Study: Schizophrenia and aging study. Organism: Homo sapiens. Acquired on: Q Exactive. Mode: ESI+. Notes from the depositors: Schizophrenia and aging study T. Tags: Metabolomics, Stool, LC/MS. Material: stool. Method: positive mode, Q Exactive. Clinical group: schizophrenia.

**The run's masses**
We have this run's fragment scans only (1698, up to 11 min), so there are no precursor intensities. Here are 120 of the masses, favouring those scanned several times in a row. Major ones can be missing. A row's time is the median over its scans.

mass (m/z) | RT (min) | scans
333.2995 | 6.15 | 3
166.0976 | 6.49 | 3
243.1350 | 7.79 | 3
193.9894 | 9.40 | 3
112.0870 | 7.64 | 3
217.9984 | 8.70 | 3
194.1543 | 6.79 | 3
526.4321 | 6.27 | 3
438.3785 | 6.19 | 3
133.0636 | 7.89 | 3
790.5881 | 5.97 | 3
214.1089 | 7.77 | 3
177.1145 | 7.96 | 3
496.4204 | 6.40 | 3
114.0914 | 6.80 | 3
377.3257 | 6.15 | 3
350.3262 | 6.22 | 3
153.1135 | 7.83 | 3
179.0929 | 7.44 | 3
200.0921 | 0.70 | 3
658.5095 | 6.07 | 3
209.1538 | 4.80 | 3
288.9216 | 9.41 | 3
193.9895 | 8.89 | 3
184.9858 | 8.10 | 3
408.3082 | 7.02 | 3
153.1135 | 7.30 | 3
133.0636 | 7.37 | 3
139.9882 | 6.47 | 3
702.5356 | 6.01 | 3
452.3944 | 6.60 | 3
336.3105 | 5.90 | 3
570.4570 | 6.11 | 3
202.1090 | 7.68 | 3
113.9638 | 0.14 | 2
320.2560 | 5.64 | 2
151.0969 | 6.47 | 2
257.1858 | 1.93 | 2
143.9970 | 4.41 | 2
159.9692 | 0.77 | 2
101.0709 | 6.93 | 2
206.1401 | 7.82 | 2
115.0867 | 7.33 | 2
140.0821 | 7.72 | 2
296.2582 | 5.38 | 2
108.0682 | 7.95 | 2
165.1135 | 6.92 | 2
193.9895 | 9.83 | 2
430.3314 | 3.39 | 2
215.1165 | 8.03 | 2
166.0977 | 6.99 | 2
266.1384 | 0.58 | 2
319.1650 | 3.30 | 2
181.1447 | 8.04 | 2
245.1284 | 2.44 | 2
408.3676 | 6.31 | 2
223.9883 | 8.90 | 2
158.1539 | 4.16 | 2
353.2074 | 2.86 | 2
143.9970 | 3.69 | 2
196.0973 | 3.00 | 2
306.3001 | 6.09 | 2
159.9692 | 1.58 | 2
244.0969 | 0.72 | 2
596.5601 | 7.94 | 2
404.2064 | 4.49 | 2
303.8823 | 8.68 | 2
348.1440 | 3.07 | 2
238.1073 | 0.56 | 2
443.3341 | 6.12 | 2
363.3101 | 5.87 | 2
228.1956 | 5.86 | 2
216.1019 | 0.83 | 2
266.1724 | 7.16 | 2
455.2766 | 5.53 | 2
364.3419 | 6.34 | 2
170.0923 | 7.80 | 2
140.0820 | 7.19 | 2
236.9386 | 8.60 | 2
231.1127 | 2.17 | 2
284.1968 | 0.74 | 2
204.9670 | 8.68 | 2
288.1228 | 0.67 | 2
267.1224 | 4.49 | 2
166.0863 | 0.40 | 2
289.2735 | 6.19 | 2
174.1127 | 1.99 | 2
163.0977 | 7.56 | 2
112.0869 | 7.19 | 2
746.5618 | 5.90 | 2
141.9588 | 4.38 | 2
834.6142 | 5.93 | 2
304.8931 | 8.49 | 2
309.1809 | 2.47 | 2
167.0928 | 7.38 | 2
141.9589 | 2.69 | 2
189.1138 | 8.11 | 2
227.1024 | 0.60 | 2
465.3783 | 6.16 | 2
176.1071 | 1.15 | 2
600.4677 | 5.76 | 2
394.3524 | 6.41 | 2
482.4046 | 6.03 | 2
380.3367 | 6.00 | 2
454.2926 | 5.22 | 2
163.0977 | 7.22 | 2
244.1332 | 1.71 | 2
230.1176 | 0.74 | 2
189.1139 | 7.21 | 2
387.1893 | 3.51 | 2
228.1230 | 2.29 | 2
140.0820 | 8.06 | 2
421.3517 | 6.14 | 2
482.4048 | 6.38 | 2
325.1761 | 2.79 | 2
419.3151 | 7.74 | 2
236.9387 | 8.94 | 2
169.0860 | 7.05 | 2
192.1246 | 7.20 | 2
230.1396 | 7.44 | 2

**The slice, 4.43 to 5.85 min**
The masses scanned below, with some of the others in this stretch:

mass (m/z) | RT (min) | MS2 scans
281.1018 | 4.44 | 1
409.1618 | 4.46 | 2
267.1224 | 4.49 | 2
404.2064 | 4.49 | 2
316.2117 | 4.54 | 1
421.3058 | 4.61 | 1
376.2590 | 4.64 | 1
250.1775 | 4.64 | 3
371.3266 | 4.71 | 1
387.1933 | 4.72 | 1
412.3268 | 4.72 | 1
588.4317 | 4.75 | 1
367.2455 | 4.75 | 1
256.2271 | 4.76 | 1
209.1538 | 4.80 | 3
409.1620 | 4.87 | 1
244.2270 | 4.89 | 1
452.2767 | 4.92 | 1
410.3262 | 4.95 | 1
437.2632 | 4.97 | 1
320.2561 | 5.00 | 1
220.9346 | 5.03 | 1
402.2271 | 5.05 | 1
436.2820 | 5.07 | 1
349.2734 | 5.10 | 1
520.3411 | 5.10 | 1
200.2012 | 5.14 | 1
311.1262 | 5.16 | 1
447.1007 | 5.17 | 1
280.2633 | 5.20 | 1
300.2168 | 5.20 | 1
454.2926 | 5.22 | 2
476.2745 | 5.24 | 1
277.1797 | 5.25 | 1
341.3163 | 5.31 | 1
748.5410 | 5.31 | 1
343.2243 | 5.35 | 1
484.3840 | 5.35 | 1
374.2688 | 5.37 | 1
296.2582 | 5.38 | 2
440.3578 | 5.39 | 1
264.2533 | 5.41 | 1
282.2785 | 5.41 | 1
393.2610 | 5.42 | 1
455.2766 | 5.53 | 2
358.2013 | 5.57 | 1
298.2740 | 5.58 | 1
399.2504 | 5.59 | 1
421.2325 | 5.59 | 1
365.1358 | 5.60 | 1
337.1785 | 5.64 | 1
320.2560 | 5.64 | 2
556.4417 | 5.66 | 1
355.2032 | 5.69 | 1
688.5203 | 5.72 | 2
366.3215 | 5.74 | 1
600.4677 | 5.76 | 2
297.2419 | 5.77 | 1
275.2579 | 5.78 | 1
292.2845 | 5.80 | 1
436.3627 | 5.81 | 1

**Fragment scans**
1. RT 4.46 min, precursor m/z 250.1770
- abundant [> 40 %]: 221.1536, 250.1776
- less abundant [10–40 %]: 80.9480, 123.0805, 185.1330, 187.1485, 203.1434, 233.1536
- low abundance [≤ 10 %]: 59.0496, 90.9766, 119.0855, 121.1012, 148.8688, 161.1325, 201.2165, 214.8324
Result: Tentative composition C13H25NNaO2+. This ion alone may not settle the call.

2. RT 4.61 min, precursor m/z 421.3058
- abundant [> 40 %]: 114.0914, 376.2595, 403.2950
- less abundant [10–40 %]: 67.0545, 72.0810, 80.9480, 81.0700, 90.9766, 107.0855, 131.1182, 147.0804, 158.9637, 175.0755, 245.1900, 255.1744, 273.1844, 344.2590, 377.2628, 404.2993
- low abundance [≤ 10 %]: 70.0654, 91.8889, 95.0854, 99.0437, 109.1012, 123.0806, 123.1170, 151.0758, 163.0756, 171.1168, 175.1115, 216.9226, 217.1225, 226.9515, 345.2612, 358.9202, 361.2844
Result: Likely formula C24H40N2O4 ([M+H]+, ion C24H41N2O4+). A better scan would help confirm this.
Annotated peaks: 403.2950: C24H39N2O3+ (H2O lost) | 361.2844: C22H37N2O2+ (C2H4O2 lost) | 344.2590: C22H34NO2+ (C2H7NO2 lost) | 273.1844: C18H25O2+ | 245.1900: C17H25O+ | 217.1225: C14H17O2+ | 175.1115: C12H15O+ | 175.0755: C11H11O2+ | 171.1168: C13H15+ | 163.0756: C10H11O2+ | 151.0758: C9H11O2+ | 147.0804: C10H11O+ | 131.1182: C6H15N2O+ | 123.1170: C9H15+ | 123.0806: C8H11O+ | 114.0914: C6H12NO+ | 109.1012: C8H13+ | 107.0855: C8H11+ | 99.0437: C5H7O2+ | 95.0854: C7H11+ | 81.0700: C6H9+ | 72.0810: C4H10N+ | 70.0654: C4H8N+ | 67.0545: C5H7+

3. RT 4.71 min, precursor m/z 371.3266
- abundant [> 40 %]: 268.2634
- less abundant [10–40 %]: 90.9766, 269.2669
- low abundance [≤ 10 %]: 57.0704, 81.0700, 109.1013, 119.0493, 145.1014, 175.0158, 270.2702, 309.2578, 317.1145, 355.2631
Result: The ion is C21H43N2O3+.
Annotated peaks: 268.2634: C17H34NO+ | 145.1014: C11H13+ | 119.0493: C8H7O+

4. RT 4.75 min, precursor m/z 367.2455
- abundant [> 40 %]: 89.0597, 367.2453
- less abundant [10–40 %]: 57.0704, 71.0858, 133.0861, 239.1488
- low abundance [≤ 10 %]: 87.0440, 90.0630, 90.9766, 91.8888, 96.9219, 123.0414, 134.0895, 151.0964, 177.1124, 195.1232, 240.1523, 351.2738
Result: Small ions: 151.0964 C6H15O4+, 133.0861 C6H13O3+, 89.0597 C4H9O2+, 71.0858 C5H11+, 57.0704 C4H9+. Possible markers: 133.0861 (polyethylene glycol unit), 89.0597 (polyethylene glycol unit).

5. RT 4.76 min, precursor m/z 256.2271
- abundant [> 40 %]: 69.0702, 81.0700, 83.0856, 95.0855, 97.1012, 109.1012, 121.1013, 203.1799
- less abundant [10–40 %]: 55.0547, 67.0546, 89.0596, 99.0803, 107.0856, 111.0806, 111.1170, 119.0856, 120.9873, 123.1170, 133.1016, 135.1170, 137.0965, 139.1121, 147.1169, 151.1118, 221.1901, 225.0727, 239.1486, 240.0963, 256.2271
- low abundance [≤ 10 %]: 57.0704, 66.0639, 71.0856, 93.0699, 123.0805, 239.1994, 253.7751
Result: The ion is C15H30NO2+.
Annotated peaks: 256.2271: C15H30NO2+ (precursor) | 221.1901: C15H25O+ (H2O + NH3 lost) | 203.1799: C15H23+ (2 H2O + NH3 lost) | 139.1121: C9H15O+ | 137.0965: C9H13O+ | 135.1170: C10H15+ | 133.1016: C10H13+ | 123.1170: C9H15+ | 123.0805: C8H11O+ | 121.1013: C9H13+ | 119.0856: C9H11+ | 111.1170: C8H15+ | 111.0806: C7H11O+ | 109.1012: C8H13+ | 107.0856: C8H11+ | 99.0803: C6H11O+ | 97.1012: C7H13+ | 95.0855: C7H11+ | 93.0699: C7H9+ | 83.0856: C6H11+ | 81.0700: C6H9+ | 71.0856: C5H11+ | 69.0702: C5H9+ | 67.0546: C5H7+ | 57.0704: C4H9+ | 55.0547: C4H7+

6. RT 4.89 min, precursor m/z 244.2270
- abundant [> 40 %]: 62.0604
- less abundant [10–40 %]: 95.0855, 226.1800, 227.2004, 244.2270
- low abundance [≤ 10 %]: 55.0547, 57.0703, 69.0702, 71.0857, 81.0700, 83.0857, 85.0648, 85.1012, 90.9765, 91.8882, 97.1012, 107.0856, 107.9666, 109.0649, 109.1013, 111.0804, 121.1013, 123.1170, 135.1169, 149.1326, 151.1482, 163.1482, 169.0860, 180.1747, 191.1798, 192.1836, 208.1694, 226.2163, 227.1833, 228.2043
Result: [M+H]+ of NAE 12:0, C14H29NO2 (rule-based lipid annotation).
Annotated peaks: 244.2270: C14H30NO2+ (precursor) | 227.2004: C14H27O2+ (NH3 lost) | 226.2163: C14H28NO+ (H2O lost) | 191.1798: C14H23+ (2 H2O + NH3 lost) | 180.1747: C12H22N+ | 163.1482: C12H19+ | 151.1482: C11H19+ | 149.1326: C11H17+ | 123.1170: C9H15+ | 121.1013: C9H13+ | 109.1013: C8H13+ | 107.0856: C8H11+ | 95.0855: C7H11+ | 85.1012: C6H13+ | 83.0857: C6H11+ | 81.0700: C6H9+ | 71.0857: C5H11+ | 69.0702: C5H9+ | 62.0604: C2H8NO+ | 57.0703: C4H9+

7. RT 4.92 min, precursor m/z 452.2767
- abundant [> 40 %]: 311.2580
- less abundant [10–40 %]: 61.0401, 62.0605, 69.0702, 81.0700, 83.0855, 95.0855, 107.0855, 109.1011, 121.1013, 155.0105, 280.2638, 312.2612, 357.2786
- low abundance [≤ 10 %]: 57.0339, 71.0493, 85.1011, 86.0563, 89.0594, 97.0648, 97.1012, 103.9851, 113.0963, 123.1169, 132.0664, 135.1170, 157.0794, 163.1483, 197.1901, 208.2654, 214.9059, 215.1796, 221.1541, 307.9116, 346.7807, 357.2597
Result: [M+H]+ of LPE 16:1, C21H42NO7P (rule-based lipid annotation). The chain is known only by its carbons and double bonds.
Annotated peaks: 311.2580: C19H35O3+ | 280.2638: C18H34NO+ | 221.1541: C14H21O2+ | 215.1796: C16H23+ | 197.1901: C13H25O+ | 163.1483: C12H19+ | 155.0105: C3H8O5P+ | 135.1170: C10H15+ | 132.0664: C5H10NO3+ | 123.1169: C9H15+ | 121.1013: C9H13+ | 113.0963: C7H13O+ | 109.1011: C8H13+ | 107.0855: C8H11+ | 97.1012: C7H13+ | 97.0648: C6H9O+ | 95.0855: C7H11+ | 89.0594: C4H9O2+ | 85.1011: C6H13+ | 83.0855: C6H11+ | 81.0700: C6H9+ | 71.0493: C4H7O+ | 69.0702: C5H9+ | 62.0605: C2H8NO+ | 57.0339: C3H5O+

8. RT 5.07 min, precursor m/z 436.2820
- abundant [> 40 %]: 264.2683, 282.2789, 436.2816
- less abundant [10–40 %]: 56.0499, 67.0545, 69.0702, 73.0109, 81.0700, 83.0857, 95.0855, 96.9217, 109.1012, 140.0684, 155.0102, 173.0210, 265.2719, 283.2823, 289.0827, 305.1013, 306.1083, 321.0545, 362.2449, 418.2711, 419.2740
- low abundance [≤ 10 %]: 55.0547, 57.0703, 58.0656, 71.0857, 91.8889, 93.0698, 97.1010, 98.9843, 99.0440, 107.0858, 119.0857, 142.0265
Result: The ion is C21H43NO6P+.
Annotated peaks: 436.2816: C21H43NO6P+ (precursor) | 418.2711: C21H41NO5P+ (H2O lost) | 362.2449: C18H37NO4P+ (C3H6O2 lost) | 282.2789: C18H36NO+ | 264.2683: C18H34N+ | 173.0210: C3H10O6P+ | 155.0102: C3H8O5P+ | 142.0265: C2H9NO4P+ | 119.0857: C9H11+ | 109.1012: C8H13+ | 107.0858: C8H11+ | 99.0440: C5H7O2+ | 98.9843: H4O4P+ | 97.1010: C7H13+ | 95.0855: C7H11+ | 93.0698: C7H9+ | 83.0857: C6H11+ | 81.0700: C6H9+ | 71.0857: C5H11+ | 69.0702: C5H9+ | 67.0545: C5H7+ | 58.0656: C3H8N+ | 57.0703: C4H9+ | 56.0499: C3H6N+ | 55.0547: C4H7+

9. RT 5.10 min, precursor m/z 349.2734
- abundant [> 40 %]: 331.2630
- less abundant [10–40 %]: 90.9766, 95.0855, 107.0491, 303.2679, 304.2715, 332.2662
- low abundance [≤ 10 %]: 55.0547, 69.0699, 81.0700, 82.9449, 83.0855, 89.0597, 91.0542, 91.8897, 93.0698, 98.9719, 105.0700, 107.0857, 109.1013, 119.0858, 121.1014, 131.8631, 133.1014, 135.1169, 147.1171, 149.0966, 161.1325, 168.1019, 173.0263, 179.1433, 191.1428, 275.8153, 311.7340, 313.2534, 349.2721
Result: The ion is C22H37O3+.
Annotated peaks: 349.2721: C22H37O3+ (precursor) | 331.2630: C22H35O2+ (H2O lost) | 313.2534: C22H33O+ (2 H2O lost) | 303.2679: C21H35O+ (CH2O2 lost) | 191.1428: C13H19O+ | 161.1325: C12H17+ | 147.1171: C11H15+ | 135.1169: C10H15+ | 133.1014: C10H13+ | 121.1014: C9H13+ | 119.0858: C9H11+ | 109.1013: C8H13+ | 107.0857: C8H11+ | 107.0491: C7H7O+ | 105.0700: C8H9+ | 95.0855: C7H11+ | 93.0698: C7H9+ | 83.0855: C6H11+ | 81.0700: C6H9+

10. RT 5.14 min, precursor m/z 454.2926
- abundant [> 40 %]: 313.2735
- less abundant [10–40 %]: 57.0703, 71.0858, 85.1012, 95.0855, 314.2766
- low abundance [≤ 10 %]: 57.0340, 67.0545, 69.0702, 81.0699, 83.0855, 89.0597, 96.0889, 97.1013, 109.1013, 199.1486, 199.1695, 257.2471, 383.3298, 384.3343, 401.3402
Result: lysophosphatidylethanolamine; LPE 16:0; C21H44NO7P; [M+H]+.
Annotated peaks: 313.2735: C19H37O3+ | 199.1695: C12H23O2+ | 109.1013: C8H13+ | 95.0855: C7H11+ | 85.1012: C6H13+ | 83.0855: C6H11+ | 81.0699: C6H9+ | 71.0858: C5H11+ | 69.0702: C5H9+ | 57.0703: C4H9+ | 57.0340: C3H5O+

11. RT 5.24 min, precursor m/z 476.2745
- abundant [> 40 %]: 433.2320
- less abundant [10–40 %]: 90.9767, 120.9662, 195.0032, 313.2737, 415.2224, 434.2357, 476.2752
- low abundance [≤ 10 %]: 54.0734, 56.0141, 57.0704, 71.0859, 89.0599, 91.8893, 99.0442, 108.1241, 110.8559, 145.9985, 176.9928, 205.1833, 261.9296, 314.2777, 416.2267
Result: Comes out with scan 10, and together they fit one molecule, C21H44NO7P, as [M+H]+ there and [M+Na]+ here. [M+Na]+ of C21H44NO7P. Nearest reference: LPE 16:0; the fit is partial. Branching and the place of the chain on the backbone are not determined.
Annotated peaks: 476.2752: C21H44NNaO7P+ (precursor) | 433.2320: C19H39NaO7P+ (C2H5N lost) | 415.2224: C19H37NaO6P+ (C2H7NO lost) | 313.2737: C19H37O3+ | 195.0032: C3H9NaO6P+ | 176.9928: C3H7NaO5P+ | 145.9985: C2H6NNaO3P+

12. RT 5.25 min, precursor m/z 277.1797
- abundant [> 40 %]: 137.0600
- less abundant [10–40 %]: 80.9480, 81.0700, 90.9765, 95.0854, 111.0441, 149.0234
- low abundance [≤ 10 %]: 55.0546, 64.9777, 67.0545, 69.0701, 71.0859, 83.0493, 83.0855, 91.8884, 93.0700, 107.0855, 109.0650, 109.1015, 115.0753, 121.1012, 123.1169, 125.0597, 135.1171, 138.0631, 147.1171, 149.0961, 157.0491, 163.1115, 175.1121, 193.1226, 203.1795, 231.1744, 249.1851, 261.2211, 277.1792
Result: The ion is C17H25O3+.
Annotated peaks: 277.1792: C17H25O3+ (precursor) | 231.1744: C16H23O+ (CH2O2 lost) | 175.1121: C12H15O+ | 149.0961: C10H13O+ | 149.0234: C8H5O3+ | 147.1171: C11H15+ | 137.0600: C8H9O2+ | 135.1171: C10H15+ | 125.0597: C7H9O2+ | 123.1169: C9H15+ | 121.1012: C9H13+ | 111.0441: C6H7O2+ | 109.1015: C8H13+ | 95.0854: C7H11+ | 81.0700: C6H9+ | 71.0859: C5H11+ | 69.0701: C5H9+ | 67.0545: C5H7+ | 55.0546: C4H7+
Possible structures for C17H24O3 [M+H]+ (probability): 0.23 shogaol, CCCCCC=CC(=O)CCc1ccc(O)c(OC)c1 | 0.77 not listed

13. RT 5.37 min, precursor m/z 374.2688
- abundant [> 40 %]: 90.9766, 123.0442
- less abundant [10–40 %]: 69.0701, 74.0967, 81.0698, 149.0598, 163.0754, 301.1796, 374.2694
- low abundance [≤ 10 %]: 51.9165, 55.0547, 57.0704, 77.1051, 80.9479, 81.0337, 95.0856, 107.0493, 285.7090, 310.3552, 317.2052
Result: Likely formula C23H35NO3 ([M+H]+, ion C23H36NO3+).
Annotated peaks: 374.2694: C23H36NO3+ (precursor) | 301.1796: C19H25O3+ (C4H11N lost) | 163.0754: C10H11O2+ | 149.0598: C9H9O2+ | 123.0442: C7H7O2+ | 107.0493: C7H7O+ | 95.0856: C7H11+ | 81.0698: C6H9+ | 81.0337: C5H5O+ | 74.0967: C4H12N+ | 69.0701: C5H9+ | 57.0704: C4H9+ | 55.0547: C4H7+

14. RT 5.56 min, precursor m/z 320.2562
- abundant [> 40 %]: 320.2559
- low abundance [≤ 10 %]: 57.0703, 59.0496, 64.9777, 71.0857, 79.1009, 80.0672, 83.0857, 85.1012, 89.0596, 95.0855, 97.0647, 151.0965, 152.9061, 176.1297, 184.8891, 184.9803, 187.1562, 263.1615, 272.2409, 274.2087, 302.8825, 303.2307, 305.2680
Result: The ion is C18H35NNaO2+. This ion alone may not settle the call.
Annotated peaks: 320.2559: C18H35NNaO2+ (precursor) | 303.2307: C18H32NaO2+ (NH3 lost) | 97.0647: C6H9O+ | 95.0855: C7H11+ | 85.1012: C6H13+ | 83.0857: C6H11+ | 71.0857: C5H11+ | 59.0496: C3H7O+ | 57.0703: C4H9+

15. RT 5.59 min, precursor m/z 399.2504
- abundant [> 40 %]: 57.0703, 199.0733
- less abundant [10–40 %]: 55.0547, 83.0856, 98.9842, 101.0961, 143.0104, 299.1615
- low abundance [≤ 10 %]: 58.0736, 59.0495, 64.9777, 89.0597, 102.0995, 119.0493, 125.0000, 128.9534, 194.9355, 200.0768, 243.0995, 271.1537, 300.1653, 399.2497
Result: Best structure, with high confidence: Tri(butoxyethyl)phosphate, CCCCOCCOP(=O)(OCCOCCCC)OCCOCCCC (C18H39O7P, [M+H]+). Class: Organic phosphoric acids and derivatives.
Annotated peaks: 399.2497: C18H40O7P+ (precursor) | 299.1615: C12H28O6P+ (*OP(=O)(OCCOCCCC)OCCOCCCC) | 199.0733: C6H16O5P+ | 143.0104: C2H8O5P+ | 125.0000: C2H6O4P+ | 101.0961: C6H13O+ (*CCOCCCC) | 98.9842: H4O4P+ | 89.0597: C4H9O2+ | 83.0856: C6H11+ | 59.0495: C3H7O+ | 57.0703: C4H9+ (*CCCC) | 55.0547: C4H7+
Possible structures for C18H39O7P [M+H]+ (probability): 0.96 Tri(butoxyethyl)phosphate, CCCCOCCOP(=O)(OCCOCCCC)OCCOCCCC | 0.04 not listed

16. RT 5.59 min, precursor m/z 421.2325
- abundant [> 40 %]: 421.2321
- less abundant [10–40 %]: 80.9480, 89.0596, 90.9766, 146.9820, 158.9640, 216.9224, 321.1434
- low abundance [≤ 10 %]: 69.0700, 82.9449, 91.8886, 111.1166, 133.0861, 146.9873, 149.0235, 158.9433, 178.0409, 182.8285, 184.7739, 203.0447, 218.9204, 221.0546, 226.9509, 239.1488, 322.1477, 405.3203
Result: Comes out with scan 15, and together they fit one molecule, C18H39O7P, as [M+H]+ there and [M+Na]+ here. Likely Tri(butoxyethyl)phosphate, CCCCOCCOP(=O)(OCCOCCCC)OCCOCCCC (C18H39O7P, [M+Na]+). Class: Organic phosphoric acids and derivatives.
Annotated peaks: 421.2321: C18H39NaO7P+ (precursor) | 321.1434: C12H27NaO6P+ | 221.0546: C6H15NaO5P+ | 203.0447: C6H13NaO4P+ | 146.9820: C2H5NaO4P+ | 133.0861: C6H13O3+ | 111.1166: C8H15+ | 89.0596: C4H9O2+ | 69.0700: C5H9+
Possible structures for C18H39O7P [M+Na]+ (probability): 0.84 Tri(butoxyethyl)phosphate, CCCCOCCOP(=O)(OCCOCCCC)OCCOCCCC | 0.16 not listed

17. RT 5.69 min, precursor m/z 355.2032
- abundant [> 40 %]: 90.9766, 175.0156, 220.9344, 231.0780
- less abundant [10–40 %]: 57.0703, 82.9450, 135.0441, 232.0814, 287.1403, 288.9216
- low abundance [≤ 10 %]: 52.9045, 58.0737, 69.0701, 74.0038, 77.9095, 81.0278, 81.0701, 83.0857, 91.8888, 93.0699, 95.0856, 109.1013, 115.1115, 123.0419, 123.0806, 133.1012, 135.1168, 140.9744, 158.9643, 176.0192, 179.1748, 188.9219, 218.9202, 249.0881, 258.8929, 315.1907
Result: The ion is C21H32KO2+. This ion alone may not settle the call.
Annotated peaks: 287.1403: C16H24KO2+ (C5H8 lost) | 231.0780: C12H16KO2+ | 175.0156: C8H8KO2+ | 135.1168: C10H15+ | 135.0441: C8H7O2+ | 133.1012: C10H13+ | 123.0806: C8H11O+ | 109.1013: C8H13+ | 95.0856: C7H11+ | 93.0699: C7H9+ | 83.0857: C6H11+ | 81.0701: C6H9+ | 69.0701: C5H9+ | 57.0703: C4H9+

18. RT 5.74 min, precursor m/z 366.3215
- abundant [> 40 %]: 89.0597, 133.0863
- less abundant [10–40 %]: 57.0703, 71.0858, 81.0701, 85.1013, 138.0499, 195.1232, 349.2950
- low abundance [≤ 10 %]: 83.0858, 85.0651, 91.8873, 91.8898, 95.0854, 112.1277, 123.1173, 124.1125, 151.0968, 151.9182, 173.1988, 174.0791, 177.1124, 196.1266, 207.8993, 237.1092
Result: Likely formula C19H40O5 ([M+NH4]+, ion C19H44NO5+).
Annotated peaks: 349.2950: C19H41O5+ (NH3 lost) | 195.1232: C8H19O5+ | 151.0968: C6H15O4+ | 123.1173: C9H15+ | 95.0854: C7H11+ | 85.1013: C6H13+ | 85.0651: C5H9O+ | 83.0858: C6H11+ | 81.0701: C6H9+ | 71.0858: C5H11+ | 57.0703: C4H9+
Possible structures for C19H40O5 [M+NH4]+ (probability): 0.50 2-[2-[2-(2-undecoxyethoxy)ethoxy]ethoxy]ethanol, CCCCCCCCCCCOCCOCCOCCOCCO | 0.04 2-[2-[2-[2-(9-methyldecoxy)ethoxy]ethoxy]ethoxy]ethanol, CC(C)CCCCCCCCOCCOCCOCCOCCO | 0.46 not listed

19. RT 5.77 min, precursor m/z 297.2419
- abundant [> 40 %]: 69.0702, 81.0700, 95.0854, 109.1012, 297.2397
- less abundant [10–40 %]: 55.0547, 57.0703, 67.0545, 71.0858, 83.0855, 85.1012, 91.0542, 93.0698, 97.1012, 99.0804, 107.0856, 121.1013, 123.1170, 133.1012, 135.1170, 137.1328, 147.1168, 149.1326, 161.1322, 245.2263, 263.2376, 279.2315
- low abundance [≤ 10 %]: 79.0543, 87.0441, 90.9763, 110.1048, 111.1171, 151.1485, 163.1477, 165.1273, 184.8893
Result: [M+H]+ of C18H32O3. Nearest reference: FA 18:2;O; the fit is partial. The places of the oxygens and of any double bond are not determined.
Annotated peaks: 297.2397: C18H33O3+ (precursor) | 279.2315: C18H31O2+ (H2O lost) | 163.1477: C12H19+ | 161.1322: C12H17+ | 149.1326: C11H17+ | 147.1168: C11H15+ | 137.1328: C10H17+ | 135.1170: C10H15+ | 133.1012: C10H13+ | 123.1170: C9H15+ | 121.1013: C9H13+ | 111.1171: C8H15+ | 109.1012: C8H13+ | 107.0856: C8H11+ | 99.0804: C6H11O+ | 97.1012: C7H13+ | 95.0854: C7H11+ | 93.0698: C7H9+ | 91.0542: C7H7+ | 85.1012: C6H13+ | 83.0855: C6H11+ | 81.0700: C6H9+ | 79.0543: C6H7+ | 71.0858: C5H11+ | 69.0702: C5H9+ | 67.0545: C5H7+ | 57.0703: C4H9+ | 55.0547: C4H7+

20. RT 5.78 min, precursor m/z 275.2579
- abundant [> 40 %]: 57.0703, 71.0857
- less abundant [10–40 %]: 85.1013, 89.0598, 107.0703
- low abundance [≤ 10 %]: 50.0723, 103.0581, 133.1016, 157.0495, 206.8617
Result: The ion is C16H35O3+.
Annotated peaks: 107.0703: C4H11O3+ | 85.1013: C6H13+ | 71.0857: C5H11+ | 57.0703: C4H9+

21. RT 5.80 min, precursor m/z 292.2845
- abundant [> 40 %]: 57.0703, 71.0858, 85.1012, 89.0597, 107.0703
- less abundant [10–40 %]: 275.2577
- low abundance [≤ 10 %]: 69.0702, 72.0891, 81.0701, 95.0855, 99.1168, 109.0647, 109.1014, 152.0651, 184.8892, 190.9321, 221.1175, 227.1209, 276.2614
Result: [M+NH4]+ of C16H34O3; probably 2-(2-dodecoxyethoxy)ethanol, CCCCCCCCCCCCOCCOCCO or a near isomer.
Annotated peaks: 275.2577: C16H35O3+ (NH3 lost) | 109.1014: C8H13+ | 107.0703: C4H11O3+ | 99.1168: C7H15+ | 95.0855: C7H11+ | 85.1012: C6H13+ | 81.0701: C6H9+ | 71.0858: C5H11+ | 69.0702: C5H9+ | 57.0703: C4H9+

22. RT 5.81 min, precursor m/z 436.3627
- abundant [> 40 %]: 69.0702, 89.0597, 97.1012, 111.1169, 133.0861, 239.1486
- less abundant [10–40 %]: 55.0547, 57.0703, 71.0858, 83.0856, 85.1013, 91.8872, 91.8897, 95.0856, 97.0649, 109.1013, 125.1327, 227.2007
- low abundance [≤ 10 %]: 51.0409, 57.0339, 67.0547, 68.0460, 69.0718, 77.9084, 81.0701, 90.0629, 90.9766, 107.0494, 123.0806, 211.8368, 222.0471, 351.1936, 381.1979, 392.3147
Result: Likely formula C23H46O6 ([M+NH4]+, ion C23H50NO6+). Class: Organooxygen compounds.
Annotated peaks: 239.1486: C10H23O6+ | 227.2007: C14H27O2+ | 125.1327: C9H17+ | 123.0806: C8H11O+ | 111.1169: C8H15+ | 109.1013: C8H13+ | 107.0494: C7H7O+ | 97.1012: C7H13+ | 97.0649: C6H9O+ | 95.0856: C7H11+ | 85.1013: C6H13+ | 83.0856: C6H11+ | 81.0701: C6H9+ | 71.0858: C5H11+ | 69.0702: C5H9+ | 67.0547: C5H7+ | 57.0703: C4H9+ | 57.0339: C3H5O+ | 55.0547: C4H7+
Possible structures for C23H46O6 [M+NH4]+ (probability): 0.07 CCCCCCCCCCCC1COCCOCCOCCOCCOCCO1 (in silico) | 0.05 CCCCCCCCCCCC=COCCOCCOCCOCCOCCO (in silico) | 0.88 not listed

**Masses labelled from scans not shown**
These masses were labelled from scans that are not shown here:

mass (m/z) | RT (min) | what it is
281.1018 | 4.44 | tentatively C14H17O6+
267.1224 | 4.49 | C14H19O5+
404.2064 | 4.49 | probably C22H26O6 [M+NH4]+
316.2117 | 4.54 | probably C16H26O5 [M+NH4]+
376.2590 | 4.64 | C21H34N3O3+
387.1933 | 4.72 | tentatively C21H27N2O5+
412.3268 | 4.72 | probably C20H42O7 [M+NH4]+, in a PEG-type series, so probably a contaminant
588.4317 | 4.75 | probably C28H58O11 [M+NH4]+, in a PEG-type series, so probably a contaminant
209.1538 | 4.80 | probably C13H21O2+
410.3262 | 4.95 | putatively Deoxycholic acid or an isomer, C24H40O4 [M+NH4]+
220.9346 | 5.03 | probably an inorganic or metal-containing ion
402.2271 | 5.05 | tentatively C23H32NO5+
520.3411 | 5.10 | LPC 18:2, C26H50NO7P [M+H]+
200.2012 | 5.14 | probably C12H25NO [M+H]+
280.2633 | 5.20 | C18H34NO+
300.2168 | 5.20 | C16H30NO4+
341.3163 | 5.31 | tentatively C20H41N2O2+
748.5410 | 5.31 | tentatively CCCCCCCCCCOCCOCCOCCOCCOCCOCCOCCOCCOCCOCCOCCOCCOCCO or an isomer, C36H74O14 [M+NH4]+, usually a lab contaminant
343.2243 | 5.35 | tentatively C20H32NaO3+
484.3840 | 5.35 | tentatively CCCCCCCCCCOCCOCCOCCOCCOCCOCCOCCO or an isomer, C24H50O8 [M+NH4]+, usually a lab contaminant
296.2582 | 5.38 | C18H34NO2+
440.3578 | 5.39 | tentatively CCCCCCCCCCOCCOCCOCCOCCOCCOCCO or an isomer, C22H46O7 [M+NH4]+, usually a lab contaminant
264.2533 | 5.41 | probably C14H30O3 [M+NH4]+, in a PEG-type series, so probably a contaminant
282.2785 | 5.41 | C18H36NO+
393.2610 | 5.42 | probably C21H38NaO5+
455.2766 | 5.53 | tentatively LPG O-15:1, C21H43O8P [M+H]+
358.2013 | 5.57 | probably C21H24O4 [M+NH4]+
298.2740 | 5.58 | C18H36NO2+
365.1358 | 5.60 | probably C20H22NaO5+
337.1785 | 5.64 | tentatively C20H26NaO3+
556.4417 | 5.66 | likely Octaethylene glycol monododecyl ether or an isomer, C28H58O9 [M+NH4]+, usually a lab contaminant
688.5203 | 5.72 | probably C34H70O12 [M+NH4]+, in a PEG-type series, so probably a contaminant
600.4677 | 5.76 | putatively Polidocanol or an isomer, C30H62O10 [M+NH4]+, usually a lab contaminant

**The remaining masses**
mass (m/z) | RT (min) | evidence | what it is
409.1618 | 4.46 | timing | probably [M+Na]+ of the molecule that gives 404.2064 (C22H26O6)
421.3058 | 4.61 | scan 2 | probably C24H40N2O4 [M+H]+
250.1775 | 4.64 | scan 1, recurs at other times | tentatively C13H25NNaO2+ (perhaps background, or a peak's tail)
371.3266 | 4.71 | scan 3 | C21H43N2O3+
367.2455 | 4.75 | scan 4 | no label
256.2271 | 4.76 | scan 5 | C15H30NO2+
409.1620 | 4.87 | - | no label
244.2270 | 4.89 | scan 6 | NAE 12:0, C14H29NO2 [M+H]+
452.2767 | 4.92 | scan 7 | LPE 16:1, C21H42NO7P [M+H]+
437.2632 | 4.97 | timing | probably [M+2Na-H]+ of the molecule that gives 410.3262 (putatively Deoxycholic acid or an isomer)
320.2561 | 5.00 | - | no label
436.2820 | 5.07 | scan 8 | C21H43NO6P+
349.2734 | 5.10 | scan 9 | C22H37O3+
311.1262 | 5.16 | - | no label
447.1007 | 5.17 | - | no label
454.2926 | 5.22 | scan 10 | LPE 16:0, C21H44NO7P [M+H]+
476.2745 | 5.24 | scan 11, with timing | probably [M+Na]+ of the molecule that gives 454.2926 (LPE 16:0)
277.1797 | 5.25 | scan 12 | C17H25O3+
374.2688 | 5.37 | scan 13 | probably C23H35NO3 [M+H]+
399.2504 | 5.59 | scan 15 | Tri(butoxyethyl)phosphate, C18H39O7P [M+H]+, usually a lab contaminant
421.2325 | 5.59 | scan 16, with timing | probably [M+Na]+ of the molecule that gives 399.2504 (Tri(butoxyethyl)phosphate), usually a lab contaminant
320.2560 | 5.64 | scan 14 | probably C18H35NNaO2+
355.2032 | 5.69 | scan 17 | probably C21H32KO2+
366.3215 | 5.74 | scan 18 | probably C19H40O5 [M+NH4]+
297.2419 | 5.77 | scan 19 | tentatively FA 18:2;O or an isomer, C18H32O3 [M+H]+
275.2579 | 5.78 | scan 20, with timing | probably [M+H]+ of the molecule that gives 292.2845 (likely 2-(2-dodecoxyethoxy)ethanol or an isomer), usually a lab contaminant
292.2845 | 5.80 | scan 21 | likely 2-(2-dodecoxyethoxy)ethanol or an isomer, C16H34O3 [M+NH4]+, usually a lab contaminant
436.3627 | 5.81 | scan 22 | probably C23H46O6 [M+NH4]+

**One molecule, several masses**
- At 4.49 min, 2 masses probably come from one molecule, C22H26O6: 404.2064 [M+NH4]+ and 409.1618 [M+Na]+.
- At 4.95 min, 2 masses probably come from one molecule, putatively Deoxycholic acid or an isomer (C24H40O4): 410.3262 [M+NH4]+ and 437.2632 [M+2Na-H]+.
- At 5.22 min, 2 masses probably come from one molecule, LPE 16:0 (C21H44NO7P): 454.2926 [M+H]+ and 476.2745 [M+Na]+.
- At 5.59 min, 2 masses probably come from one molecule, Tri(butoxyethyl)phosphate (C18H39O7P), usually a lab contaminant: 399.2504 [M+H]+ and 421.2325 [M+Na]+.
- At 5.80 min, 2 masses probably come from one molecule, likely 2-(2-dodecoxyethoxy)ethanol or an isomer (C16H34O3), usually a lab contaminant: 292.2845 [M+NH4]+ and 275.2579 [M+H]+.